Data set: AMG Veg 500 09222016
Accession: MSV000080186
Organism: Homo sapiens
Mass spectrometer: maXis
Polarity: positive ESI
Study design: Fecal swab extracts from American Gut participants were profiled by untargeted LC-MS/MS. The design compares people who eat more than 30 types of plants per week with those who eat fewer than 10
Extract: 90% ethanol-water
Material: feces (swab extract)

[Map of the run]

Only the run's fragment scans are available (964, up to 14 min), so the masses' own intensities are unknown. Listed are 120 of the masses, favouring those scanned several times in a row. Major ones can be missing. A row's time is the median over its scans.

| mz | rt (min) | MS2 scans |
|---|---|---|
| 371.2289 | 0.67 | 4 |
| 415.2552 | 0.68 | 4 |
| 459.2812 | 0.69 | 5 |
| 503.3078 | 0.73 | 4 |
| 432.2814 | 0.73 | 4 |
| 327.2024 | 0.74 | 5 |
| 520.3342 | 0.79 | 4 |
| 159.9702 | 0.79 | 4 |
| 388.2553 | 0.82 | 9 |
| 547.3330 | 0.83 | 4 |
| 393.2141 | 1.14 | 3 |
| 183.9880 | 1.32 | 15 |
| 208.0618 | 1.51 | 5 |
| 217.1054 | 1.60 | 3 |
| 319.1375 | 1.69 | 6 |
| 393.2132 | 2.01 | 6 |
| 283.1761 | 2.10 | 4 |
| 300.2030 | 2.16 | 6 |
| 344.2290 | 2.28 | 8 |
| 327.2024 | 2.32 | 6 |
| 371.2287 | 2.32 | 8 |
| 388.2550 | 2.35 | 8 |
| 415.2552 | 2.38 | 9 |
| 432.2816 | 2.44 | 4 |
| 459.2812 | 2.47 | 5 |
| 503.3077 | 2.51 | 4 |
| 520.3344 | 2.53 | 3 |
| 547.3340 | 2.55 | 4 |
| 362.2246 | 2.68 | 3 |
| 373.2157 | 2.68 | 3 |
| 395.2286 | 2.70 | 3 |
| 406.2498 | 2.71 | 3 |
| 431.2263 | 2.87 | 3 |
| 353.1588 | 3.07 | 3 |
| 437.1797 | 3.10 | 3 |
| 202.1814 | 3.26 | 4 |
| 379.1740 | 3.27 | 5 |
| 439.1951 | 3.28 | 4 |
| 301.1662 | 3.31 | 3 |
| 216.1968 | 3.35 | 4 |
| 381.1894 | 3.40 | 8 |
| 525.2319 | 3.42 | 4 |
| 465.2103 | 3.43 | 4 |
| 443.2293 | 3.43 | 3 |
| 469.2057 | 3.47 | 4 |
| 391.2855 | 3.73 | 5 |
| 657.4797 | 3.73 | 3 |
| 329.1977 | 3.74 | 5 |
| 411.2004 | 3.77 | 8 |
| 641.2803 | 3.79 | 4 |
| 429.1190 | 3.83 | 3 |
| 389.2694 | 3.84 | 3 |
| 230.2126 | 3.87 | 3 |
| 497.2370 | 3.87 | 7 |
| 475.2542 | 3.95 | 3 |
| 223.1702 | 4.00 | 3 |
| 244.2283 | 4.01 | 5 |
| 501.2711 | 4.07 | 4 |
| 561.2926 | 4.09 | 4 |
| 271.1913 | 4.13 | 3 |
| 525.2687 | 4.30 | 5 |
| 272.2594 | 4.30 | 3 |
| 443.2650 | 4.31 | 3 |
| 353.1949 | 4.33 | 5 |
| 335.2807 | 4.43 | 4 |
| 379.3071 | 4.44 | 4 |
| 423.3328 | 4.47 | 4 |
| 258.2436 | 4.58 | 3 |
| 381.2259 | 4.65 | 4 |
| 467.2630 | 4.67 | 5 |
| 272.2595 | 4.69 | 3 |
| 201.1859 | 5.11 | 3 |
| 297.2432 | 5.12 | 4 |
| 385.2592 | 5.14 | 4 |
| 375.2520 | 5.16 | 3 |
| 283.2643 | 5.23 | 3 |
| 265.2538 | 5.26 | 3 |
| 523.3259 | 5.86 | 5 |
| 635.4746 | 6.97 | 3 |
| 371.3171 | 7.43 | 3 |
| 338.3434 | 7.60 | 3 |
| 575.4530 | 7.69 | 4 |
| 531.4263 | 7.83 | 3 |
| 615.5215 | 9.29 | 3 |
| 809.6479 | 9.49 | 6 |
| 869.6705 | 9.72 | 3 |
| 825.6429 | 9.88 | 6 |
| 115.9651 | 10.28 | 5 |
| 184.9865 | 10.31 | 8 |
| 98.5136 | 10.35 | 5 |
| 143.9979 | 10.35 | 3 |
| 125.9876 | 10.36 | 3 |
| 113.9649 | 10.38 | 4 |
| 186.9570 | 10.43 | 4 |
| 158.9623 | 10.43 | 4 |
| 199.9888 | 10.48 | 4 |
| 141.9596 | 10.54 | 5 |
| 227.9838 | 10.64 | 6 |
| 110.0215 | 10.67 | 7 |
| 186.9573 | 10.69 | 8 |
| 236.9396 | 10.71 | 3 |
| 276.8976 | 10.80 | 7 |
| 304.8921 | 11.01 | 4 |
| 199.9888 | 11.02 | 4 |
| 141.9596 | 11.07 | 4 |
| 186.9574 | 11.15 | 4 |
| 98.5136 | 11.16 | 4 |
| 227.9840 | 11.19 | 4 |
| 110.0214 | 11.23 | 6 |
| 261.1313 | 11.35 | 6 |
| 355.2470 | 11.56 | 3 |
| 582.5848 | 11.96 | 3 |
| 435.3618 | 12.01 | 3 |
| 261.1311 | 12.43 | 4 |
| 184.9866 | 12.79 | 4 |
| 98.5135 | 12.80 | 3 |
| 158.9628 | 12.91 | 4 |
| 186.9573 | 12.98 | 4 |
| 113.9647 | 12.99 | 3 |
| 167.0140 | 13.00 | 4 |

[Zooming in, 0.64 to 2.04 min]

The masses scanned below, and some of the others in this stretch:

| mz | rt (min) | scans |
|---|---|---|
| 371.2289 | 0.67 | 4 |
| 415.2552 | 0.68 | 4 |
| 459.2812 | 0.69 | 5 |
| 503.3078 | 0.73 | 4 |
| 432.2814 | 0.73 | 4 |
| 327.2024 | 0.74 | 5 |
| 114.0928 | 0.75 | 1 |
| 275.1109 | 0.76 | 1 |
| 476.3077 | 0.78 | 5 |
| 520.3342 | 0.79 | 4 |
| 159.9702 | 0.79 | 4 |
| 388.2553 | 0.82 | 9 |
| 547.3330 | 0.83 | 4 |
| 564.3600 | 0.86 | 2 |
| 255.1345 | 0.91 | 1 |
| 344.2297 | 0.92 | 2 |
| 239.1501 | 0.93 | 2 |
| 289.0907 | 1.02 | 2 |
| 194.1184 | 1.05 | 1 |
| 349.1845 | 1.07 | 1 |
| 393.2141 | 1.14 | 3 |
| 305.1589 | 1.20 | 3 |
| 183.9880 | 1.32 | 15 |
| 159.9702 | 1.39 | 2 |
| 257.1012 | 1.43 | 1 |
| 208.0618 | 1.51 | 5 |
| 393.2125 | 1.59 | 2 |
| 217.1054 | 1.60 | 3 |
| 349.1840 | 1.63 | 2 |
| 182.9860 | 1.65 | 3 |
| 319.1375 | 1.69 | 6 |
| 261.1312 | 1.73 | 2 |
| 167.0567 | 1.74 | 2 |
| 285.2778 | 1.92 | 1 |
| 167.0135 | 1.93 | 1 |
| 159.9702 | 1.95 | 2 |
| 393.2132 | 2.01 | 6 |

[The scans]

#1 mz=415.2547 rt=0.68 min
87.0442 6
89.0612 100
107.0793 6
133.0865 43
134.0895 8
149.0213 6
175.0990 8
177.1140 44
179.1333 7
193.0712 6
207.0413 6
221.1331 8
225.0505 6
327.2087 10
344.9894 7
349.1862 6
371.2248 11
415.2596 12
[M+H]+ of C18H38O10, probably Nonaethylene glycol, OCCOCCOCCOCCOCCOCCOCCOCCOCCO. Confidence 0.82.
Possible structures for C18H38O10 [M+H]+ (probability): 0.82 Nonaethylene glycol, OCCOCCOCCOCCOCCOCCOCCOCCOCCO; 0.03 OCCOCCOCCOCC(COCCO)COCCOCCOCCO; 0.15 none of these
Annotated peaks: m/z 87.0442 C4H7O2+; m/z 89.0612 C4H9O2+ (*CCOCCO); m/z 133.0865 C6H13O3+ (*CCOCCOCCO); m/z 177.1140 C8H17O4+ (*CCOCCOCCOCCO); m/z 193.0712 C7H13O6+; m/z 221.1331 C17H17+; m/z 349.1862 C16H29O8+; m/z 415.2596 C18H39O10+ (precursor)

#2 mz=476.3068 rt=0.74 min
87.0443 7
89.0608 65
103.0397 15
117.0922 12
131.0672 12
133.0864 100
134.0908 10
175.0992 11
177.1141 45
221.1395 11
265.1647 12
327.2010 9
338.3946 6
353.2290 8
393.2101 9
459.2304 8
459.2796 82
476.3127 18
[M+NH4]+ of C20H42O11, probably decaethylene glycol, OCCOCCOCCOCCOCCOCCOCCOCCOCCOCCO. Confidence 0.83. Likely class: Organooxygen compounds.
Possible structures for C20H42O11 [M+NH4]+ (probability): 0.83 decaethylene glycol, OCCOCCOCCOCCOCCOCCOCCOCCOCCOCCO; 0.17 none of these
Annotated peaks: m/z 87.0443 C4H7O2+; m/z 89.0608 C4H9O2+ (*CCOCCO); m/z 103.0397 C4H7O3+; m/z 117.0922 C6H13O2+; m/z 133.0864 C6H13O3+ (*CCOCCOCCO); m/z 177.1141 C8H17O4+ (*CCOCCOCCOCCO); m/z 221.1395 C10H21O5+ (*CCOCCOCCOCCOCCO); m/z 476.3127 C20H46NO11+ (precursor)

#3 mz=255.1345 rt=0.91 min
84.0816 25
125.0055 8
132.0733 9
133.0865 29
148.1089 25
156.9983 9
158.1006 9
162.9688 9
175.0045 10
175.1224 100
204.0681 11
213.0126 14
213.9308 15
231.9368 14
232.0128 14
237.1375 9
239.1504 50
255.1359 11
Tentative composition C12H19N2O4+. The call may need more than this one scan. Confidence 0.53.
Annotated peaks: m/z 84.0816 C5H10N+; m/z 133.0865 C6H13O3+

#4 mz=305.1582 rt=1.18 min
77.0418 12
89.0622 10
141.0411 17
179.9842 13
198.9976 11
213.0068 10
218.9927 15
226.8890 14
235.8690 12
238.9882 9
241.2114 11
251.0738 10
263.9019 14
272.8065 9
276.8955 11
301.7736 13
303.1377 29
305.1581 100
Tentative composition C12H26NaO7+. This ion alone may not settle the call. Some main peaks are unassigned, so the spectrum may be mixed.

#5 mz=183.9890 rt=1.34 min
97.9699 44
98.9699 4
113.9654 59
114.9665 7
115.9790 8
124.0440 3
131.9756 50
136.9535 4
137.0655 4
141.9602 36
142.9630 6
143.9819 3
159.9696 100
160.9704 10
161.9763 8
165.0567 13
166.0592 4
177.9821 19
Likely inorganic or metal-containing ion. Confidence 0.80.

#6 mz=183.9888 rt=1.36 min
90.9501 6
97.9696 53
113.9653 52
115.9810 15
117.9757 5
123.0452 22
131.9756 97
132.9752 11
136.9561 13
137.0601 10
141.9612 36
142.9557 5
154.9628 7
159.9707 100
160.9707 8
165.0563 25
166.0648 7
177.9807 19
Likely inorganic or metal-containing ion. Confidence 0.80.

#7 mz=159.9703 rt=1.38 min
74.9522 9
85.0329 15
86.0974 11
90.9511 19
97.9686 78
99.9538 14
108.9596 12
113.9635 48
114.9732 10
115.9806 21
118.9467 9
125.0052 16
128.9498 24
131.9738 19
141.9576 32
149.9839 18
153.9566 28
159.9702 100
Likely inorganic or metal-containing ion. Confidence 0.65.

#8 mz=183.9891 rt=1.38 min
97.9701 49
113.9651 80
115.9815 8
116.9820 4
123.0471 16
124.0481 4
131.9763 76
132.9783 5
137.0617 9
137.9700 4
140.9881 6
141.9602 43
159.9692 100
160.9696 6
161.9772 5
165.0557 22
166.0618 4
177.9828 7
Likely inorganic or metal-containing ion. Confidence 0.80.

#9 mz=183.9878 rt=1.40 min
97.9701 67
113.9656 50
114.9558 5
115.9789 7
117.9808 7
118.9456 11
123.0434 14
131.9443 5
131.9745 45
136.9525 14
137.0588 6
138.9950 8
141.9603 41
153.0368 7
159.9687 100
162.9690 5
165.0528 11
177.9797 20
Likely inorganic or metal-containing ion. Confidence 0.80.

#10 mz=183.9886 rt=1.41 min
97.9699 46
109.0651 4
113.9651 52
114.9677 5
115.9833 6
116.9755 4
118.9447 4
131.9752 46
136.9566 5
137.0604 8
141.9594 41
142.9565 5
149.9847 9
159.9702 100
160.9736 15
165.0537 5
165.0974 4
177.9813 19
Likely inorganic or metal-containing ion. Confidence 0.80.

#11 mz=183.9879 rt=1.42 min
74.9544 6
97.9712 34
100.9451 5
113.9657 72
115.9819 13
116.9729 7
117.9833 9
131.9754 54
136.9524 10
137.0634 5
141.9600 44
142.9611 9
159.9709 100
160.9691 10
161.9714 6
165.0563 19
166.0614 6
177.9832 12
Likely inorganic or metal-containing ion. Confidence 0.80.

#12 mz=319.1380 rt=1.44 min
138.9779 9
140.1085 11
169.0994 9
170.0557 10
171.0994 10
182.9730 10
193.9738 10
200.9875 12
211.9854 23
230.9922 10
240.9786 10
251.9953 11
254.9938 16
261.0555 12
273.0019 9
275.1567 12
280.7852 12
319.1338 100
Low-mass fragments fit 140.1085 C8H14NO+.

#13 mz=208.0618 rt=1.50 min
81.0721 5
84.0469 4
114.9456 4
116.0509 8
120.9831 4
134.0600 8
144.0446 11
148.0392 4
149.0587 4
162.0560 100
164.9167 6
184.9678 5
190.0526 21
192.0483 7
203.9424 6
Tentative composition C10H10NO4+. The call may need more than this one scan. Confidence 0.60.
Annotated peaks: m/z 116.0509 C8H6N+ loss of C2H4O4; m/z 144.0446 C9H6NO+ loss of CH2O2 + H2O; m/z 162.0560 C9H8NO2+ loss of CH2O2

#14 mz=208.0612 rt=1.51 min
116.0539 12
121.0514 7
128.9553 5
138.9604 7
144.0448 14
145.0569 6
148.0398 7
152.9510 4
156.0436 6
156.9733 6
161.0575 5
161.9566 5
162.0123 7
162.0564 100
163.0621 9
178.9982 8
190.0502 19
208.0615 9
Tentative composition C10H10NO4+. The call may need more than this one scan. Confidence 0.73.
Annotated peaks: m/z 144.0448 C9H6NO+ loss of CH2O2 + H2O; m/z 148.0398 C8H6NO2+ loss of C2H4O2; m/z 162.0564 C9H8NO2+ loss of CH2O2; m/z 190.0502 C10H8NO3+ loss of H2O; m/z 208.0615 C10H10NO4+ (precursor)

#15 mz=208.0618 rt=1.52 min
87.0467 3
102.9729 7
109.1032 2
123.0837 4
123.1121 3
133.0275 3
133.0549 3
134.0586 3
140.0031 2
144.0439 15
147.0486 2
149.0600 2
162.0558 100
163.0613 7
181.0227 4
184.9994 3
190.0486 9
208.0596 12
Tentative composition C10H10NO4+. The call may need more than this one scan. Confidence 0.57.
Annotated peaks: m/z 162.0558 C9H8NO2+ loss of CH2O2; m/z 208.0596 C10H10NO4+ (precursor)

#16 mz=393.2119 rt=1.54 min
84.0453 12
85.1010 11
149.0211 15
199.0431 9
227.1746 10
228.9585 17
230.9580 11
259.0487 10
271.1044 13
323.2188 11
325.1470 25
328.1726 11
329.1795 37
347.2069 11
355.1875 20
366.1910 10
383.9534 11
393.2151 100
Low-mass fragments fit 85.1010 C6H13+, 84.0453 C4H6NO+.

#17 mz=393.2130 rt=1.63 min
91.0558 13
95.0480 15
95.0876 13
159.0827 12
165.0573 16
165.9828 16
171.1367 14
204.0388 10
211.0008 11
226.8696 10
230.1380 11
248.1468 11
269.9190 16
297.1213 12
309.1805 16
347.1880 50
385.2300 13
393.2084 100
Low-mass fragments fit 91.0558 C7H7+.

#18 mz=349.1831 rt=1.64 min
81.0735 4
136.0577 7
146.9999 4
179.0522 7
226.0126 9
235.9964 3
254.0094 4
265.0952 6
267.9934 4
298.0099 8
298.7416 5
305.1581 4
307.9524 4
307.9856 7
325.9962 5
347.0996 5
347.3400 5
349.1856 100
Tentative composition C14H30NaO8+. This ion alone may not settle the call.

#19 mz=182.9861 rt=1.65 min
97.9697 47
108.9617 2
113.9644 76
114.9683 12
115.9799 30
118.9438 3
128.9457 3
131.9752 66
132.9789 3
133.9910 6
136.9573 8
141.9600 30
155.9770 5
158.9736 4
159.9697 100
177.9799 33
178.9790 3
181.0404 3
Likely inorganic or metal-containing ion. Confidence 0.80.

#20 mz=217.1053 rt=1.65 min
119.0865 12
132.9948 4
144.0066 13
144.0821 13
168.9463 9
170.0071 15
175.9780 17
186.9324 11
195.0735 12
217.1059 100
Low-mass fragments fit 119.0865 C9H11+.

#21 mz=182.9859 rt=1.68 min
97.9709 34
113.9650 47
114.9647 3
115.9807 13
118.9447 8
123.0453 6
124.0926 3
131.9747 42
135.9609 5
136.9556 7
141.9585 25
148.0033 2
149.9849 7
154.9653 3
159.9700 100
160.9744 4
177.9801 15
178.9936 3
Likely inorganic or metal-containing ion. Confidence 0.80.

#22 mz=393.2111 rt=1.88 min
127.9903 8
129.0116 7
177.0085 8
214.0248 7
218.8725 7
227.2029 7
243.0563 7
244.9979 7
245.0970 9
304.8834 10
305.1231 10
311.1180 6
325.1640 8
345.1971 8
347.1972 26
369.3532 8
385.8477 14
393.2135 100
Tentative composition C16H34NaO9+. This ion alone may not settle the call.

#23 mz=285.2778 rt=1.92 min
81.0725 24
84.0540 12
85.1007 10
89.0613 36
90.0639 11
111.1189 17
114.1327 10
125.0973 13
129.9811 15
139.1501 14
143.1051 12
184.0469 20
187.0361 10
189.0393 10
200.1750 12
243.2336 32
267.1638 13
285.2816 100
Tentative composition C18H37O2+. This scan alone may not settle the call.

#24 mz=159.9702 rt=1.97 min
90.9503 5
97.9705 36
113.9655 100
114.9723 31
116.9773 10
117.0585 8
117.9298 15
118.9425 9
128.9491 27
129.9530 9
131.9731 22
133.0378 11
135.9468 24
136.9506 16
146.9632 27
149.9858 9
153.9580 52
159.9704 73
Likely inorganic or metal-containing ion. Confidence 0.80.

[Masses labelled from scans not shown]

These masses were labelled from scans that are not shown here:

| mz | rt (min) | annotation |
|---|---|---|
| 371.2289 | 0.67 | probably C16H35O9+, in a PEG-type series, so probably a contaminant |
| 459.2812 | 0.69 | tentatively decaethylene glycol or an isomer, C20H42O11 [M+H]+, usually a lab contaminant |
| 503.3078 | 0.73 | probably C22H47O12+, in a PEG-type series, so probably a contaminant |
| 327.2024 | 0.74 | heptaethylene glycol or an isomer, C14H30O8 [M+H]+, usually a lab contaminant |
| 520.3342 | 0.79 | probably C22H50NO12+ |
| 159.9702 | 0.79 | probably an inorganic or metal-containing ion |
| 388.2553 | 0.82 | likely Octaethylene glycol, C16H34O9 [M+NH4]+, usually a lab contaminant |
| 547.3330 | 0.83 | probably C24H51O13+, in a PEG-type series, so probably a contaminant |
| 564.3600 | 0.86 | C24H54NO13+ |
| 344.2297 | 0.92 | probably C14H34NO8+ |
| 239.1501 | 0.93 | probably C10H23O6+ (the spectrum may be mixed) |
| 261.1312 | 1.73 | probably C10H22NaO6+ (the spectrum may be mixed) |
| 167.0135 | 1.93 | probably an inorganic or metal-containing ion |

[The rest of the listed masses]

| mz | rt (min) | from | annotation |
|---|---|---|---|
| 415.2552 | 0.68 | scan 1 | likely Nonaethylene glycol, C18H38O10 [M+H]+, usually a lab contaminant |
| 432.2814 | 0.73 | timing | probably [M+NH4]+ of the molecule that gives 415.2552 (likely Nonaethylene glycol), usually a lab contaminant |
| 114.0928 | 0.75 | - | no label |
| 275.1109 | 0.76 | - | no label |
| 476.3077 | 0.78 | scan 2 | likely decaethylene glycol, C20H42O11 [M+NH4]+, usually a lab contaminant |
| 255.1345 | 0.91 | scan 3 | tentatively C12H19N2O4+ |
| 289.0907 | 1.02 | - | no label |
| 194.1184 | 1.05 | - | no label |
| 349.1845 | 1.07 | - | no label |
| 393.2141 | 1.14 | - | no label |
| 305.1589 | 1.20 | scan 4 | tentatively C12H26NaO7+ (the spectrum may be mixed) |
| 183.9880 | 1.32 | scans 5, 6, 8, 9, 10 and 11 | probably an inorganic or metal-containing ion |
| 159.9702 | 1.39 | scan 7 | probably an inorganic or metal-containing ion |
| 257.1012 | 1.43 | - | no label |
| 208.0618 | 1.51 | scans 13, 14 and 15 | tentatively C10H10NO4+ |
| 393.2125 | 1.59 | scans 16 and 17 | no label |
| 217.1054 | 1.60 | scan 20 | no label |
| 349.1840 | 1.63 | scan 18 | tentatively C14H30NaO8+ |
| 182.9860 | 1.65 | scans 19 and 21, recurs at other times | probably an inorganic or metal-containing ion (perhaps background, or a peak's tail) |
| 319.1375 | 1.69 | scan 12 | no label |
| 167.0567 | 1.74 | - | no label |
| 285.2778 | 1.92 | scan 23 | tentatively C18H37O2+ |
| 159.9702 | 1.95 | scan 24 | probably an inorganic or metal-containing ion |
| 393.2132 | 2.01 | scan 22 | tentatively C16H34NaO9+ |

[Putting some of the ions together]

- At 0.68 min, 2 masses probably come from one molecule, likely Nonaethylene glycol (C18H38O10), usually a lab contaminant: 415.2552 [M+H]+ and 432.2814 [M+NH4]+.